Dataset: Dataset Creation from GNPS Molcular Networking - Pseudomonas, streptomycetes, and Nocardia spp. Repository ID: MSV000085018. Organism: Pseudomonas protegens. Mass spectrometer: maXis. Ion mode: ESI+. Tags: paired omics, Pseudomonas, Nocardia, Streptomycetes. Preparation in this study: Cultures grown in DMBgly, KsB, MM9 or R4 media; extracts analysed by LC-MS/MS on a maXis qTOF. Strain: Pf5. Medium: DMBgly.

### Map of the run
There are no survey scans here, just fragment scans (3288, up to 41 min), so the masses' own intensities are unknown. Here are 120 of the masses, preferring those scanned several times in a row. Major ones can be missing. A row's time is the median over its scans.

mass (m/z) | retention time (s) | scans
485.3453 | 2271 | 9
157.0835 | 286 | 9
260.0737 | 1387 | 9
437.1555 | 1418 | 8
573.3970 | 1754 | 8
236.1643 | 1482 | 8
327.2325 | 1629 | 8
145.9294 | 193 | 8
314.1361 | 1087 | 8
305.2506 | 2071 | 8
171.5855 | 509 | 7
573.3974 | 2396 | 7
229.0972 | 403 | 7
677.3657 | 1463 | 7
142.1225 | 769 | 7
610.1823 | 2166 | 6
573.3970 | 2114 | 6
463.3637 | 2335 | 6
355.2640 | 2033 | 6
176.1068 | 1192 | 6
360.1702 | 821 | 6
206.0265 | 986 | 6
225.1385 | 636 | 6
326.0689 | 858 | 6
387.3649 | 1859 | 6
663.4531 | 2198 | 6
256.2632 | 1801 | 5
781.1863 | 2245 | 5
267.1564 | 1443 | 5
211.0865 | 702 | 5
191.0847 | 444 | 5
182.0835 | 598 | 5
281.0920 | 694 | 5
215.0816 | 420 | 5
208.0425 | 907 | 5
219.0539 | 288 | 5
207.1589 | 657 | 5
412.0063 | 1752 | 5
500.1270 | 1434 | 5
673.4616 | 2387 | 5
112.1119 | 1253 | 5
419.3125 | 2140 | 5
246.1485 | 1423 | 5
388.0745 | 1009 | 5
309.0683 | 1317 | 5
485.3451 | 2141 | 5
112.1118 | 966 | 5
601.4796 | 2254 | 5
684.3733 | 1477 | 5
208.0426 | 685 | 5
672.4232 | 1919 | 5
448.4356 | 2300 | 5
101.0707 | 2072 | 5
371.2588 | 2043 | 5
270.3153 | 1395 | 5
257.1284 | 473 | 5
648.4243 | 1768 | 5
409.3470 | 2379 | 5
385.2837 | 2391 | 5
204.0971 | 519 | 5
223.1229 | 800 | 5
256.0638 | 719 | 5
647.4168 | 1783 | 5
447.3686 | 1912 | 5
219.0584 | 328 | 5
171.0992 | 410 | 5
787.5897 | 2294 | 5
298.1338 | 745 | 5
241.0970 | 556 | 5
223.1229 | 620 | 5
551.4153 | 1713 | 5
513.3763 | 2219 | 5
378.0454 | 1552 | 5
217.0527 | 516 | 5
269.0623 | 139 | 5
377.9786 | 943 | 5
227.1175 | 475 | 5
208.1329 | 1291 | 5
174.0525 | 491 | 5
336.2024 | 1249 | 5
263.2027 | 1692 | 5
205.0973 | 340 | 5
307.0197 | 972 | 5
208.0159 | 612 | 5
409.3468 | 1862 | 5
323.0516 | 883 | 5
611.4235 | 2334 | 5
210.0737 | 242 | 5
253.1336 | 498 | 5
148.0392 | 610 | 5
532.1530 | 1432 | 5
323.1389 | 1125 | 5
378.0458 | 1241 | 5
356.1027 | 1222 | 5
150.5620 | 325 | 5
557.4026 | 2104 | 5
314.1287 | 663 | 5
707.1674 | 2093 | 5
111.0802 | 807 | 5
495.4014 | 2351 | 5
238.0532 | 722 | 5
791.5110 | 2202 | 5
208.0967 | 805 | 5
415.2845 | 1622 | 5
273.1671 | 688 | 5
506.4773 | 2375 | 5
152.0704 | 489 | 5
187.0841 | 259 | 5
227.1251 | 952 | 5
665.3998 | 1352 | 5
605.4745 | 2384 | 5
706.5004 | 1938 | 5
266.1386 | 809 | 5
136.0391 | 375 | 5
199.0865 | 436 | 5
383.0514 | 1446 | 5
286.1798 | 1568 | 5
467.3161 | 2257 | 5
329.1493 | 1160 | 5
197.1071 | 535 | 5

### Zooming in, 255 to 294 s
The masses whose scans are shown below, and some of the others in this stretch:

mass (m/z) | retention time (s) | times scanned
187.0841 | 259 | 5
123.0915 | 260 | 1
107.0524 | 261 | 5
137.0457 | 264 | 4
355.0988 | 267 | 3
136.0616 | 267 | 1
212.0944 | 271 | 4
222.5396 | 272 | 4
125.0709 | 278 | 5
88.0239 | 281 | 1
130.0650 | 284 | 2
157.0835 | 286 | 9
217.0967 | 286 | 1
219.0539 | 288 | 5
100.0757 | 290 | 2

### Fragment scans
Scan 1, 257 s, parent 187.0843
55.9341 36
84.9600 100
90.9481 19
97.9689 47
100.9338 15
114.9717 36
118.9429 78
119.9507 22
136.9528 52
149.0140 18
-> Best ion formula, uncertain: C9H12N2NaO+. Another ion of the same compound would help confirm this. Much of the strong signal is not assigned to this ion.

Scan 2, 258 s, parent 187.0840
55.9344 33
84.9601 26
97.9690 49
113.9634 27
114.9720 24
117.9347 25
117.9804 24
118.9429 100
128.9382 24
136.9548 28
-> Ion formula C9H12N2NaO+; adduct and structure open. Another ion of the same compound would help confirm this. Much of the strong signal is not assigned to this ion.

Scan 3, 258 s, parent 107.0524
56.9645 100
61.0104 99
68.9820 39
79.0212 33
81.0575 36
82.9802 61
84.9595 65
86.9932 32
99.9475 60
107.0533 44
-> Fragment formulas: 79.0212 C2H7OS+, 61.0104 C2H5S+. C4H11OS+; most likely C4H10OS as [M+H]+. No structure assigned. Much of the strong signal is not assigned to this ion.

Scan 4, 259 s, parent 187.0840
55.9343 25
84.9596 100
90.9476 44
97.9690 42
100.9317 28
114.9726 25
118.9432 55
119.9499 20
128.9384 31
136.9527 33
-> Ion formula C9H12N2NaO+; adduct and structure open. Another ion of the same compound would help confirm this. Much of the strong signal is not assigned to this ion.

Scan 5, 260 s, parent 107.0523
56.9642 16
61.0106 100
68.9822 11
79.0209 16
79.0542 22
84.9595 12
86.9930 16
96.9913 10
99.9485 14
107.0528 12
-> Fragments: 79.0209 C2H7OS+, 61.0106 C2H5S+. C4H11OS+; most likely C4H10OS as [M+H]+. No structure assigned.
Ranked candidates for C4H10OS [M+H]+:
  Diethyl sulfoxide, CCS(=O)CC, p=16%
  other, p=84%

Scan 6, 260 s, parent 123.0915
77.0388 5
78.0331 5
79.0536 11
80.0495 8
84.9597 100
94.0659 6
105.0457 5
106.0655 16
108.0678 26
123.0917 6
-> C7H11N2+; most likely C7H10N2 as [M+H]+. No structure assigned. Much of the strong signal is not assigned to this ion.

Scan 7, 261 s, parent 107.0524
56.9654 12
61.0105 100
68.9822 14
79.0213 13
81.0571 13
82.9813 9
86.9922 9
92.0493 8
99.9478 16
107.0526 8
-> C4H11OS+; most likely C4H10OS as [M+H]+. No structure assigned.
Ranked candidates for C4H10OS [M+H]+:
  Diethyl sulfoxide, CCS(=O)CC, p=16%
  other, p=84%

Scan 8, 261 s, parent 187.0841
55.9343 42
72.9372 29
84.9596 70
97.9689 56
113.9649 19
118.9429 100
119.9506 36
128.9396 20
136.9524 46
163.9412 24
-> Ion formula C9H12N2NaO+; adduct and structure open. Another ion of the same compound would help confirm this. Much of the strong signal is not assigned to this ion.

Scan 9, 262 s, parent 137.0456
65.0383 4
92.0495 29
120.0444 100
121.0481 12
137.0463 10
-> C5H5N4O+; most likely C5H4N4O as [M+H]+. No structure assigned.

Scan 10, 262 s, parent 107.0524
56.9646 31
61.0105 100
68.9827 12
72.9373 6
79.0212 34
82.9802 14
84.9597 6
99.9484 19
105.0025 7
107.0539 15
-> C4H11OS+; most likely C4H10OS as [M+H]+. No structure assigned.
Ranked candidates for C4H10OS [M+H]+:
  Diethyl sulfoxide, CCS(=O)CC, p=16%
  other, p=84%

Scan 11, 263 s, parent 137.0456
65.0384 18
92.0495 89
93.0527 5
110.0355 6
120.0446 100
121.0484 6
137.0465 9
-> C5H5N4O+; most likely C5H4N4O as [M+H]+. No structure assigned. Much of the strong signal is not assigned to this ion.

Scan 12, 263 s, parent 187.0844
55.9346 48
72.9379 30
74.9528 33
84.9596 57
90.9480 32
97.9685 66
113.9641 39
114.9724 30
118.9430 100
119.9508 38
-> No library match. No confident formula.

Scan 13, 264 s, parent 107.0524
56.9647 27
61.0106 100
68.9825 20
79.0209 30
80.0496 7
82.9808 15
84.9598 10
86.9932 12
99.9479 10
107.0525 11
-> C4H11OS+; most likely C4H10OS as [M+H]+. No structure assigned.
Ranked candidates for C4H10OS [M+H]+:
  Diethyl sulfoxide, CCS(=O)CC, p=16%
  other, p=84%

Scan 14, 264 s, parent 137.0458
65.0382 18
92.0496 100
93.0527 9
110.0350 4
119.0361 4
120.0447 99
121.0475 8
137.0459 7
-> C5H5N4O+; most likely C5H4N4O as [M+H]+. No structure assigned. Much of the strong signal is not assigned to this ion.

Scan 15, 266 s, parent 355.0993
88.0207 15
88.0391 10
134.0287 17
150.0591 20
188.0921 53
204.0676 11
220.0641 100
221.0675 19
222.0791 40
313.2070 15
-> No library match. No confident formula. Fragments with one fitting formula: 88.0391 C3H6NO2+.

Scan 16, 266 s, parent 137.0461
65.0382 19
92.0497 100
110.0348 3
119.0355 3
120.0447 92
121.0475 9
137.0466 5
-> C5H5N4O+; most likely C5H4N4O as [M+H]+. No structure assigned. Much of the strong signal is not assigned to this ion.

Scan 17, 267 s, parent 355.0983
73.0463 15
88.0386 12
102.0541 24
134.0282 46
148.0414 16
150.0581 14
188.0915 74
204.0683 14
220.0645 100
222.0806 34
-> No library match. No confident formula.

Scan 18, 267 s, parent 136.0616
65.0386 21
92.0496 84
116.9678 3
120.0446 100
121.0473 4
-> Best ion formula, uncertain: C5H6N5+. Much of the strong signal is not assigned to this ion.

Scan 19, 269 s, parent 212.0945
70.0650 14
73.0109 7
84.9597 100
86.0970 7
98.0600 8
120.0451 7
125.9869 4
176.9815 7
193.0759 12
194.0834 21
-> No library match. No confident formula. Fragments with one fitting formula: 86.0970 C5H12N+, 70.0650 C4H8N+.

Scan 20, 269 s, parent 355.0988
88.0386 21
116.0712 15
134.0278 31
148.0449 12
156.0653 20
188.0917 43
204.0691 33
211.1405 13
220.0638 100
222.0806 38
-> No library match. Formula candidates: C12H23N2O6S2+ 0.10. Fragments with one fitting formula: 116.0712 C5H10NO2+.

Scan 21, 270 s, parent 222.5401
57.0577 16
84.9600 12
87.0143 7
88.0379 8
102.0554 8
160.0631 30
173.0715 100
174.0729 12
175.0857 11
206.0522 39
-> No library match. No confident formula.

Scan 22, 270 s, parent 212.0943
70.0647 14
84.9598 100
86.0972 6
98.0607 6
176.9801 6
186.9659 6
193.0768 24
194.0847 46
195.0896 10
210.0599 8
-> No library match. No confident formula. Neutral losses: H2O to 194.0847. Fragments with one fitting formula: 98.0607 C5H8NO+, 86.0972 C5H12N+, 70.0647 C4H8N+.

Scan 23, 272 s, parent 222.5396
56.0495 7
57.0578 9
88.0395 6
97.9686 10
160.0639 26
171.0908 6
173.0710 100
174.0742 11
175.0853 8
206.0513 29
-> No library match. No confident formula.

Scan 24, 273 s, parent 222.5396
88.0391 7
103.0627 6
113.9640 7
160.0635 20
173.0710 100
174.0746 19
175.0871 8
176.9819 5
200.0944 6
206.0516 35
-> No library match. No confident formula.

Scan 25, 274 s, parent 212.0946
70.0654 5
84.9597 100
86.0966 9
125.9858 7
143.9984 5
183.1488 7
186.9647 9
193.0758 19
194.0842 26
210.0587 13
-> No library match. No confident formula. Neutral losses: H2O to 194.0842. Fragments with one fitting formula: 86.0966 C5H12N+, 70.0654 C4H8N+.

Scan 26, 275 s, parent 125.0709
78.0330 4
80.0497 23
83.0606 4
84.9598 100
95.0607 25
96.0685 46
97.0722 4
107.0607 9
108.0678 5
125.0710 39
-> Peaks explained: 107.0607 C6H7N2+, 95.0607 C5H7N2+, 80.0497 C5H6N+. C6H9N2O+; most likely C6H8N2O as [M+H]+. No structure assigned.

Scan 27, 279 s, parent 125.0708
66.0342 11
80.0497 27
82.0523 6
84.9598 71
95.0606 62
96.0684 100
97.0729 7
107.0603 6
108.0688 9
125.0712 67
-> Fragment formulas: 107.0603 C6H7N2+, 95.0606 C5H7N2+, 80.0497 C5H6N+, 66.0342 C4H4N+. C6H9N2O+; most likely C6H8N2O as [M+H]+. No structure assigned.

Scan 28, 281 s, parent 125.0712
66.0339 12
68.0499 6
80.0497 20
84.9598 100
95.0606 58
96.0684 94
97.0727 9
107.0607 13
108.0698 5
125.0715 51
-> Assigned product ions: 107.0607 C6H7N2+, 95.0606 C5H7N2+, 80.0497 C5H6N+, 68.0499 C4H6N+, 66.0339 C4H4N+. C6H9N2O+; most likely C6H8N2O as [M+H]+. No structure assigned.

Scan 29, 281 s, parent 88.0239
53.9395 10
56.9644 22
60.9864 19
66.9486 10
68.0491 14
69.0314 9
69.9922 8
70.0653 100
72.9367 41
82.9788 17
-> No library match. No confident formula.

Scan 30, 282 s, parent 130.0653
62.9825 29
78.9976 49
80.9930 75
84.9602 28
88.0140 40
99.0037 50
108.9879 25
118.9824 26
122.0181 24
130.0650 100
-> Best ion formula, uncertain: C9H8N+. A better scan would help confirm this. Much of the strong signal is not assigned to this ion.

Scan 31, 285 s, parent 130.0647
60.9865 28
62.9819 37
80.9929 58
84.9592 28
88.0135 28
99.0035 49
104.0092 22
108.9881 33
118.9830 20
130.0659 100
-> Best ion formula, uncertain: C9H8N+. A better scan would help confirm this. Much of the strong signal is not assigned to this ion.

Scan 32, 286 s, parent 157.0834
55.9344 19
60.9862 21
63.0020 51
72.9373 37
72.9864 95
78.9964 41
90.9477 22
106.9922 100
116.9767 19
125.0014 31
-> Best ion formula, uncertain: C6H14NaO3+. The call may need more than this one scan. Much of the strong signal is not assigned to this ion.

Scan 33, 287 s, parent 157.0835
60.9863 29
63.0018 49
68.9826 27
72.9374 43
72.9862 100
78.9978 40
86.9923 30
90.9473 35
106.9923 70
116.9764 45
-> Best ion formula, uncertain: C6H14NaO3+. The call may need more than this one scan. Much of the strong signal is not assigned to this ion.

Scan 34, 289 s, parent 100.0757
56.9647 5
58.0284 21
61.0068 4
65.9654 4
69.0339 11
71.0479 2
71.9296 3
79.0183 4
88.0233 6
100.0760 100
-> Ion formula C5H10NO+; adduct and structure open.

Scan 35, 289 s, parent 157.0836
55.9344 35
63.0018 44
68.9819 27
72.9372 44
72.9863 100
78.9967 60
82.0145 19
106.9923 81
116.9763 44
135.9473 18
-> Best ion formula, uncertain: C6H14NaO3+. The call may need more than this one scan. Much of the strong signal is not assigned to this ion.

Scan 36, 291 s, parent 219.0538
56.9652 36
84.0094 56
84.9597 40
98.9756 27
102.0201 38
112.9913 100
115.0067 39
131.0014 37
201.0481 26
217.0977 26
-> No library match. No confident formula.

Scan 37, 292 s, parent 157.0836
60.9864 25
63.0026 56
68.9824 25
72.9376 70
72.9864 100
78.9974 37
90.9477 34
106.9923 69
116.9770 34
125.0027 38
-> Best ion formula, uncertain: C6H14NaO3+. The call may need more than this one scan. Much of the strong signal is not assigned to this ion.

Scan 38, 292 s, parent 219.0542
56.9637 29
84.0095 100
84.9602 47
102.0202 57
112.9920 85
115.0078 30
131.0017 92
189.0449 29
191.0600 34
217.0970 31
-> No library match. No confident formula. Neutral losses: CO to 191.0600, CH2O to 189.0449.

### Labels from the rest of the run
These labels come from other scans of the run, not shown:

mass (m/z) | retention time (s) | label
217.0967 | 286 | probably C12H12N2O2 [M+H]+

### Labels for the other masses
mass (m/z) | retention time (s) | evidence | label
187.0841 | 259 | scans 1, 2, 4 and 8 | tentatively C9H12N2NaO+ (the spectrum may be mixed)
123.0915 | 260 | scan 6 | probably C7H10N2 [M+H]+ (the spectrum may be mixed)
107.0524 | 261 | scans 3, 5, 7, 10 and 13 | probably C4H10OS [M+H]+ (the spectrum may be mixed)
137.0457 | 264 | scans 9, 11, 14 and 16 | probably C5H4N4O [M+H]+
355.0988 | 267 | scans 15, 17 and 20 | unassigned
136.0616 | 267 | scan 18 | tentatively C5H6N5+ (the spectrum may be mixed)
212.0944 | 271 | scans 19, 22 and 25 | unassigned
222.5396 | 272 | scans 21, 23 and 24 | unassigned
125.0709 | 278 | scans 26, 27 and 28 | probably C6H8N2O [M+H]+
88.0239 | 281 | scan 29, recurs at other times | unassigned (perhaps background, or a peak's tail)
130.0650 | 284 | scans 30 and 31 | tentatively C9H8N+ (the spectrum may be mixed)
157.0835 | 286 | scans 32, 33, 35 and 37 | tentatively C6H14NaO3+ (the spectrum may be mixed)
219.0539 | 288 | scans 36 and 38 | unassigned
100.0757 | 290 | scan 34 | C5H10NO+